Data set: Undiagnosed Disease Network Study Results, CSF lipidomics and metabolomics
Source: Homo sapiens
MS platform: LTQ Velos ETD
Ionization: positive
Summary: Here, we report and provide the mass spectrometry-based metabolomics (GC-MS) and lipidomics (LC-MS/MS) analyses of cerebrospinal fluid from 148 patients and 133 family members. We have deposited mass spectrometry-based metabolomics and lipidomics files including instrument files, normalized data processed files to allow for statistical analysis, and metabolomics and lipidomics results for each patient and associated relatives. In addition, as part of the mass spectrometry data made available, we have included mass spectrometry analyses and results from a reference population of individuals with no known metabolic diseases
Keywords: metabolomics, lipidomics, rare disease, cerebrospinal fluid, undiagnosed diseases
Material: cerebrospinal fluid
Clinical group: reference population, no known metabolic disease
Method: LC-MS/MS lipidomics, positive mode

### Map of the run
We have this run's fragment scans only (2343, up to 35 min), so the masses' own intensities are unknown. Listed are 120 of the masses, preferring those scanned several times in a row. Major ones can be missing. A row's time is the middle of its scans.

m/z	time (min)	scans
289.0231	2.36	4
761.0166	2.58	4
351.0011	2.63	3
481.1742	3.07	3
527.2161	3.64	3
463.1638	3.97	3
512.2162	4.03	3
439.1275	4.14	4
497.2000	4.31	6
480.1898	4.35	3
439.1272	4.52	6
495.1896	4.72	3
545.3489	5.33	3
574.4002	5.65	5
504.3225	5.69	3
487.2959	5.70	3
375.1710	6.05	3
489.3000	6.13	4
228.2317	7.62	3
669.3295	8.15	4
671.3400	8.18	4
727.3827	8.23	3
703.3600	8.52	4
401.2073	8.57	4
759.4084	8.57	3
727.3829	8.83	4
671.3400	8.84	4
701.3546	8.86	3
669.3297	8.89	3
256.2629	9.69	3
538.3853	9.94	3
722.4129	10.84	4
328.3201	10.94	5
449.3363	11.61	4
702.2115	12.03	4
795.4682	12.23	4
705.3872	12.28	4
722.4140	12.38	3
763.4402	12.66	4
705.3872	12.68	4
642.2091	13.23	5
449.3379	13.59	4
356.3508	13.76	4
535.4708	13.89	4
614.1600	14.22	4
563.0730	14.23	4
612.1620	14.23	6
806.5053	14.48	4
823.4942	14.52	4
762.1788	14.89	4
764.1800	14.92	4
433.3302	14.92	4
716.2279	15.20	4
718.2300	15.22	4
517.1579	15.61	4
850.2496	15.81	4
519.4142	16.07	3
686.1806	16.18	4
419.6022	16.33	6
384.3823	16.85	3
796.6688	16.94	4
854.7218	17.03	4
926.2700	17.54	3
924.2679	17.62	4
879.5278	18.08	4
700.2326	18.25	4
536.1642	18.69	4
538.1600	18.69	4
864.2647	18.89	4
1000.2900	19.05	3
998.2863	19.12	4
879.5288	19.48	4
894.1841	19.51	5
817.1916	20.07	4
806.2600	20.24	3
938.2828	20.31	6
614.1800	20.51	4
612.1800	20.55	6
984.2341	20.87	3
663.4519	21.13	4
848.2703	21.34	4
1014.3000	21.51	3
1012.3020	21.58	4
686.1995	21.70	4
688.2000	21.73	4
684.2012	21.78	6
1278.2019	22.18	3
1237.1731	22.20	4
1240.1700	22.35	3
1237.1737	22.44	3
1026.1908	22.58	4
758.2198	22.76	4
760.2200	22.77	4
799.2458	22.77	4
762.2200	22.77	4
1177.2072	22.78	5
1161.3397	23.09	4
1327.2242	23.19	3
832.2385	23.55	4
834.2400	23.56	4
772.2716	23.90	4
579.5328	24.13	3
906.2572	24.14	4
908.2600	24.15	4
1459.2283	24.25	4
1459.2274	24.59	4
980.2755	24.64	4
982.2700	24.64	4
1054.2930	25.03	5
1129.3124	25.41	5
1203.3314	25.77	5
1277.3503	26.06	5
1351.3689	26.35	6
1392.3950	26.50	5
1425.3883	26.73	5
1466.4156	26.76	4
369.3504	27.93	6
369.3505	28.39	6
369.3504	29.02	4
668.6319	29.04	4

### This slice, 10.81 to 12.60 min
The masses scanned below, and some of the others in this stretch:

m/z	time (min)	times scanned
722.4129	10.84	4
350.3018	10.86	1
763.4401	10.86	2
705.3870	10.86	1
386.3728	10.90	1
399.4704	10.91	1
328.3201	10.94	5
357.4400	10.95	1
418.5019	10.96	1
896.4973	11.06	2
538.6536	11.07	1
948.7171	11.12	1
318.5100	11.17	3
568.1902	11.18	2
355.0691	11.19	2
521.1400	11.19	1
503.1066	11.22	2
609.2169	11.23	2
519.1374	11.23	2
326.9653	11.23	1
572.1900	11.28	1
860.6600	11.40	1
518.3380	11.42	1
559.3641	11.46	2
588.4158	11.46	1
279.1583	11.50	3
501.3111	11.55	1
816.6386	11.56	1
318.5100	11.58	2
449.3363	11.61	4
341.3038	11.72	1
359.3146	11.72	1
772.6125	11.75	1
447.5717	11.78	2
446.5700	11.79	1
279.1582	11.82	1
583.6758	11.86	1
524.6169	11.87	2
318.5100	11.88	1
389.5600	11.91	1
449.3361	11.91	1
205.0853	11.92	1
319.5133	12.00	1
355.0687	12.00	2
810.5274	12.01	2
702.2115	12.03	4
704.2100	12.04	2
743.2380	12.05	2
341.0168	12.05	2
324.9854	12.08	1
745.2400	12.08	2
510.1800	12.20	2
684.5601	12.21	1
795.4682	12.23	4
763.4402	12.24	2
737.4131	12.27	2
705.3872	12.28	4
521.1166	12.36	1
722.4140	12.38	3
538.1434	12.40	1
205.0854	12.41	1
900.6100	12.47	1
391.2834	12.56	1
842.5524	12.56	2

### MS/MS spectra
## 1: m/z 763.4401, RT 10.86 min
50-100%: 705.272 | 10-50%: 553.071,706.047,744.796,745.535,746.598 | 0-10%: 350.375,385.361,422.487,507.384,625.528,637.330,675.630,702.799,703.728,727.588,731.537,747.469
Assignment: Best ion formula, uncertain: C44H60N4NaO6+. This ion alone may not settle the call.

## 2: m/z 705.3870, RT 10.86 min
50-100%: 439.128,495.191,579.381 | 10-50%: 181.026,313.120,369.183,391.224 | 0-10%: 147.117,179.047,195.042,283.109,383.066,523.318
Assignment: Best ion formula, uncertain: C42H54N2NaO6+. This ion alone may not settle the call. Confidence 0.62.
Peak formulas, by exact mass: 181.026 C10H6NaO2+ | 313.120 C20H18NaO2+ | 369.183 C24H26NaO2+ | 391.224 C24H32NaO3+ | 439.128 C26H19N2O5+ | 495.191 C30H27N2O5+

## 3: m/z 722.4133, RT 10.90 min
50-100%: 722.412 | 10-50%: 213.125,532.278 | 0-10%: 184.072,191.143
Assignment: Tentatively Antioxidant TH-1790, Cc1cc(C(C)(C)C)c(O)c(C)c1Cn1c(=O)n(Cc2c(C)cc(C(C)(C)C)c(O)c2C)c(=O)n(Cc2c(C)cc(C(C)(C)C)c(O)c2C)c1=O (C42H57N3O6, [M+Na]+). Confidence 0.57.
Peak formulas, by exact mass: 213.125 C13H18NaO+ | 532.278 C29H39N3NaO5+ loss of C13H18O | 722.412 C42H57N3NaO6+ (precursor)
Chance of each structure for C42H57N3O6 [M+Na]+: Antioxidant TH-1790, Cc1cc(C(C)(C)C)c(O)c(C)c1Cn1c(=O)n(Cc2c(C)cc(C(C)(C)C)c(O)c2C)c(=O)n(Cc2c(C)cc(C(C)(C)C)c(O)c2C)c1=O, p=0.57 | CCc1cc(Cn2c(=O)n(Cc3cc(CC)c(O)c(C(C)(C)C)c3)c(=O)n(Cc3cc(CC)c(O)c(C(C)(C)C)c3)c2=O)cc(C(C)(C)C)c1O, p=0.04 | CC(C)c1cc(Cn2c(=O)n(Cc3cc(C(C)C)c(O)c(C(C)C)c3)c(=O)n(Cc3cc(C(C)C)c(O)c(C(C)C)c3)c2=O)cc(C(C)C)c1O, p=0.04 | something else, p=0.35

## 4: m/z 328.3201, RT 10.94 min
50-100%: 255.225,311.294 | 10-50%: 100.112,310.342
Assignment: C20H42NO2+; most likely C20H41NO2 as [M+H]+. No structure assigned. Confidence 0.74.
Peak formulas, by exact mass: 100.112 C6H14N+ | 311.294 C20H39O2+ loss of NH3
Chance of each structure: oleyl acetate, CCCCCCCCC=CCCCCCCCCOC(C)=O as [M+NH4]+, p=0.18 | 2-hydroxybutyl-dimethyl-(3-oxotetradecyl)azanium, CCCCCCCCCCCC(=O)CC[N+](C)(C)CC(O)CC as [M]+, p=0.05 | NAE 18:0, CCCCCCCCCCCCCCCCCC(=O)NCCO as [M+H]+, p=0.05 | 2-(diethylamino)ethyl tetradecanoate, CCCCCCCCCCCCCC(=O)OCCN(CC)CC as [M+H]+, p=0.05 | icosane-4,13-dione, CCCCCCCC(=O)CCCCCCCCC(=O)CCC as [M+NH4]+, p=0.04 | something else, p=0.63

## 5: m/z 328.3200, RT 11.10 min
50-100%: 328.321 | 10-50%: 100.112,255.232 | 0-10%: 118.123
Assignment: C20H42NO2+; most likely C20H41NO2 as [M+H]+. No structure assigned. Confidence 0.99.
Peak formulas, by exact mass: 100.112 C6H14N+ | 118.123 C6H16NO+ | 255.232 C16H31O2+ loss of C4H11N | 328.321 C20H42NO2+ (precursor)
Chance of each structure for C20H41NO2 [M+H]+: 2-(diethylamino)ethyl tetradecanoate, CCCCCCCCCCCCCC(=O)OCCN(CC)CC, p=0.48 | something else, p=0.52

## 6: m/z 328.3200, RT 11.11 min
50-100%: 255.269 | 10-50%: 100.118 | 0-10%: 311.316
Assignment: The ion is C20H42NO2+.

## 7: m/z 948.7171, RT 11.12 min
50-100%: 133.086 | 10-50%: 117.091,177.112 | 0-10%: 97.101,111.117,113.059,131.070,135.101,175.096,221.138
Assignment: [M+NH4]+ of C48H98O16; a weak lead is CCCCCCCCCCCCCCCCCCOCCOCCOCCOCCOCCOCCOCCOCCOCCOCCOCCOCCOCCOCCOCCO or something close to it. Confidence 0.62.
Peak formulas, by exact mass: 97.101 C7H13+ | 111.117 C8H15+ | 117.091 C6H13O2+ | 131.070 C6H11O3+ | 133.086 C6H13O3+ | 177.112 C8H17O4+

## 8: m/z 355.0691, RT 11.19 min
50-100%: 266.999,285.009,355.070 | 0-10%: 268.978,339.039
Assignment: Reads as siloxane background ion. Confidence 0.95.

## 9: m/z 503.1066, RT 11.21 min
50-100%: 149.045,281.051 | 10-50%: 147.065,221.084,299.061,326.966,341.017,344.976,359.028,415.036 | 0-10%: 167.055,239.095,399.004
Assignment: Small ions: 149.045 C5H9O5+, 147.065 C6H11O4+. No formula scored well. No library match.

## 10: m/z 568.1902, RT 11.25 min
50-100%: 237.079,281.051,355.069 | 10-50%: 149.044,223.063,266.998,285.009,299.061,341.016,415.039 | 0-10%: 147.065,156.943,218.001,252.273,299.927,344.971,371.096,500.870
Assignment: Small ions: 149.044 C5H9O5+, 147.065 C6H11O4+. No formula scored well. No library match.

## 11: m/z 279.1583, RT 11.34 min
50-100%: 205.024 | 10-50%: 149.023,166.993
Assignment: C16H23O4+; most likely C16H22O4 as [M+H]+. No structure assigned. Some main peaks are unassigned, so the spectrum may be mixed.

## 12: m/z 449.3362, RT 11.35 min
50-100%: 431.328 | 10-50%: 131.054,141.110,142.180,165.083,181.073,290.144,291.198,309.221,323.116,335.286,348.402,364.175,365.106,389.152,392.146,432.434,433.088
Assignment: Best ion formula, uncertain: C26H45N2O4+. Some main peaks are unassigned, so the spectrum may be mixed.

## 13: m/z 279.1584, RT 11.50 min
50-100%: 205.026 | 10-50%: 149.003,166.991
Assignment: The ion is C16H23O4+. A better scan would help confirm this. Some main peaks are unassigned, so the spectrum may be mixed.

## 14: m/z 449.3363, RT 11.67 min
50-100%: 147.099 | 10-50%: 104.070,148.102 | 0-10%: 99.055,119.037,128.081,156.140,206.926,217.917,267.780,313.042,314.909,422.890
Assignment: Best ion formula, uncertain: C26H45N2O4+. A better scan would help confirm this. Some main peaks are unassigned, so the spectrum may be mixed.

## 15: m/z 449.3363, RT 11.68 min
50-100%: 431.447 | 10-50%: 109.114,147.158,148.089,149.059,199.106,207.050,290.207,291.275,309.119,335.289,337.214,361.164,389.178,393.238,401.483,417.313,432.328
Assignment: Best ion formula, uncertain: C26H45N2O4+. A better scan would help confirm this.

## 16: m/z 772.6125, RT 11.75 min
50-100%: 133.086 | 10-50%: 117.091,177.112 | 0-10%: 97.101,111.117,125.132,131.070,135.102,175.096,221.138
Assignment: [M+NH4]+ of C40H82O12; a weak lead is CCCCCCCCCCCCCCCCCCOCCOCCOCCOCCOCCOCCOCCOCCOCCOCCOCCO or something close to it. Confidence 0.60. Likely class: Organooxygen compounds.
Peak formulas, by exact mass: 97.101 C7H13+ | 111.117 C8H15+ | 117.091 C6H13O2+ | 131.070 C6H11O3+ | 133.086 C6H13O3+ | 177.112 C8H17O4+

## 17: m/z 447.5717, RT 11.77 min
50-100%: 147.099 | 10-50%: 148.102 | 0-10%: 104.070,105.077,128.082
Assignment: Small ions: 128.082 C5H10N3O+, 104.070 C4H10NO2+. No formula scored well. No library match.

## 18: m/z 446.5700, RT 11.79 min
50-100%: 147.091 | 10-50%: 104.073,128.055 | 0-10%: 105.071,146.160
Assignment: Reads as siloxane background ion. A better scan would help confirm this. Confidence 0.87.

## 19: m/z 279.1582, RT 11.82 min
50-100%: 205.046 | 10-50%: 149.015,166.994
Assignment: Best ion formula, uncertain: C16H23O4+. Some main peaks are unassigned, so the spectrum may be mixed.

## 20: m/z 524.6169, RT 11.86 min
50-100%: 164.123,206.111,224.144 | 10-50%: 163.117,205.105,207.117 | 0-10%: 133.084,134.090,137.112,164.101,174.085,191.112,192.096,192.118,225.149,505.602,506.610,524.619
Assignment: Reads as inorganic or metal-containing ion. A better scan would help confirm this. Confidence 0.78.

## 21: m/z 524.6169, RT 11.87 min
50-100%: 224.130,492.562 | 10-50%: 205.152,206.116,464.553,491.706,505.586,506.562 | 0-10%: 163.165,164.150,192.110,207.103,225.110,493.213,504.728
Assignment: Reads as inorganic or metal-containing ion. A better scan would help confirm this. Confidence 0.78.

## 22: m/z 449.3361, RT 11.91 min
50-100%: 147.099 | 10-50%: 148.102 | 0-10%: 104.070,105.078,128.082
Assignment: Best ion formula, uncertain: C26H45N2O4+. A better scan would help confirm this. Some main peaks are unassigned, so the spectrum may be mixed.

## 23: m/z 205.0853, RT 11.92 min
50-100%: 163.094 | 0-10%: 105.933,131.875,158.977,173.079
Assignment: Best ion formula, uncertain: C12H13O3+.

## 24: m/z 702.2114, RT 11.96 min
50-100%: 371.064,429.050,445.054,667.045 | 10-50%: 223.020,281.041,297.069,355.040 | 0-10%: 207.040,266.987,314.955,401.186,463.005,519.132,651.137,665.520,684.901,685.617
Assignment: Reads as siloxane background ion. A better scan would help confirm this. Confidence 0.93.

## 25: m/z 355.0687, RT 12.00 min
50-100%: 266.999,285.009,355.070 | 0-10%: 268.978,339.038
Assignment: Reads as siloxane background ion. Confidence 0.95.

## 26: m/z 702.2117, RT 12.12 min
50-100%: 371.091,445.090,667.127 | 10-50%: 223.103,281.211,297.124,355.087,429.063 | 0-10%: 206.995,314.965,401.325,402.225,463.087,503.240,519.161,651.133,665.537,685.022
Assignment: Reads as siloxane background ion. A better scan would help confirm this. Confidence 0.93.

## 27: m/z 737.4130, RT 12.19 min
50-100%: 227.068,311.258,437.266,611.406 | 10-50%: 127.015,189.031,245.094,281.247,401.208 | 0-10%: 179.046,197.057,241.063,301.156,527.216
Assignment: Formula candidates: C36H67O11P2+ 0.26. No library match.

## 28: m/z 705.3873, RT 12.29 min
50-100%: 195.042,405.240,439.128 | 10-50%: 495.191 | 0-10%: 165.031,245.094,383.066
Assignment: Formula candidates: C35H63O10P2+ 0.34; C40H59NaO7P+ 0.11. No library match.

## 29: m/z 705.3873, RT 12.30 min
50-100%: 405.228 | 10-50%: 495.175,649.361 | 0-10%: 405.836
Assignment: Formula candidates: C44H53N2O6+ 0.11. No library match.

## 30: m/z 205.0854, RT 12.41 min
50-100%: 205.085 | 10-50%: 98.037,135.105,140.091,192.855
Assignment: Best ion formula, uncertain: C12H13O3+.

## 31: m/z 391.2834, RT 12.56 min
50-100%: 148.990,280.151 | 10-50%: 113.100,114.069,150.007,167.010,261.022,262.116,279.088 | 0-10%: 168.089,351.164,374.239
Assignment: Best ion formula, uncertain: C24H39O4+. A better scan would help confirm this. Some main peaks are unassigned, so the spectrum may be mixed.

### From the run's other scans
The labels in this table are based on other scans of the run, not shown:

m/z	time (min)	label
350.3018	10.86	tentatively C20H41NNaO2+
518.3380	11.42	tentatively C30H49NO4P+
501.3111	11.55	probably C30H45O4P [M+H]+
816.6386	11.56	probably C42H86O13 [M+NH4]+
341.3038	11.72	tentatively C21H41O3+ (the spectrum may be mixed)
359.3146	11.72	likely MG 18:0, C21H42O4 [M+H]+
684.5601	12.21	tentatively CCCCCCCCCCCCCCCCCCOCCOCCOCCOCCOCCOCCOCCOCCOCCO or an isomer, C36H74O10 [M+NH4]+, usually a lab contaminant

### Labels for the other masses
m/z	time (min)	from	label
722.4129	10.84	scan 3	tentatively Antioxidant TH-1790, C42H57N3O6 [M+Na]+, usually a lab contaminant
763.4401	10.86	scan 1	tentatively C44H60N4NaO6+
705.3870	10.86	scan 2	tentatively C42H54N2NaO6+
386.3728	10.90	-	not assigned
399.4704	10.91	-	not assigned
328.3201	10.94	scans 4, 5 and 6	probably C20H41NO2 [M+H]+
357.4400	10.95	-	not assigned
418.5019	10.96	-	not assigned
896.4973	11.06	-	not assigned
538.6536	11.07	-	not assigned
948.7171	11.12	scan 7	tentatively CCCCCCCCCCCCCCCCCCOCCOCCOCCOCCOCCOCCOCCOCCOCCOCCOCCOCCOCCOCCOCCO or an isomer, C48H98O16 [M+NH4]+, usually a lab contaminant
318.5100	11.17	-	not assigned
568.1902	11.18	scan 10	not assigned
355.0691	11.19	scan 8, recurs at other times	probably a siloxane background ion (perhaps background, or a peak's tail)
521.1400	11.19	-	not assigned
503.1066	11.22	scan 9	not assigned
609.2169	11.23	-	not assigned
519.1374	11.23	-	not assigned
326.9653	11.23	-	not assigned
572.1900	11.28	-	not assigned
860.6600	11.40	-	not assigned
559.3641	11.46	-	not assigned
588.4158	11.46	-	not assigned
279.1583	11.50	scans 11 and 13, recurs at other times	probably C16H22O4 [M+H]+ (the spectrum may be mixed) (perhaps background, or a peak's tail)
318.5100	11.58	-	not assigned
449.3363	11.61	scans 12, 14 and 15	tentatively C26H45N2O4+ (the spectrum may be mixed)
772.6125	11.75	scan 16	tentatively CCCCCCCCCCCCCCCCCCOCCOCCOCCOCCOCCOCCOCCOCCOCCOCCOCCO or an isomer, C40H82O12 [M+NH4]+, usually a lab contaminant
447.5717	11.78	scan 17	not assigned
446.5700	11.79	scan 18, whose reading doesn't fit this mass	not assigned
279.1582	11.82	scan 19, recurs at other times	tentatively C16H23O4+ (the spectrum may be mixed) (perhaps background, or a peak's tail)
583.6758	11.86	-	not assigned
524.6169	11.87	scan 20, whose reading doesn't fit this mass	not assigned
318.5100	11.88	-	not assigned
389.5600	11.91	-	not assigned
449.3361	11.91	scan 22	tentatively C26H45N2O4+ (the spectrum may be mixed)
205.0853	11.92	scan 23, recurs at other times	tentatively C12H13O3+ (perhaps background, or a peak's tail)
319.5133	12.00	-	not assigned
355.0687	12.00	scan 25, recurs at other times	probably a siloxane background ion (perhaps background, or a peak's tail)
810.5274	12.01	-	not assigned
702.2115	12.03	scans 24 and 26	probably a siloxane background ion
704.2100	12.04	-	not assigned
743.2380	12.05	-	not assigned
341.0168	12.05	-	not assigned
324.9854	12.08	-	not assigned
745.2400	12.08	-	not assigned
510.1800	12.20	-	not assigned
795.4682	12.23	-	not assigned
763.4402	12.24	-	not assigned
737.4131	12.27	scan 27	not assigned
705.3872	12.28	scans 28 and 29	not assigned
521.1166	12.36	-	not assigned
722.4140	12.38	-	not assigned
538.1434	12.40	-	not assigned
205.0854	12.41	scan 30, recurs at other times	tentatively C12H13O3+ (perhaps background, or a peak's tail)
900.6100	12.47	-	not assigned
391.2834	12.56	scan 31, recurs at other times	tentatively C24H39O4+ (the spectrum may be mixed) (perhaps background, or a peak's tail)
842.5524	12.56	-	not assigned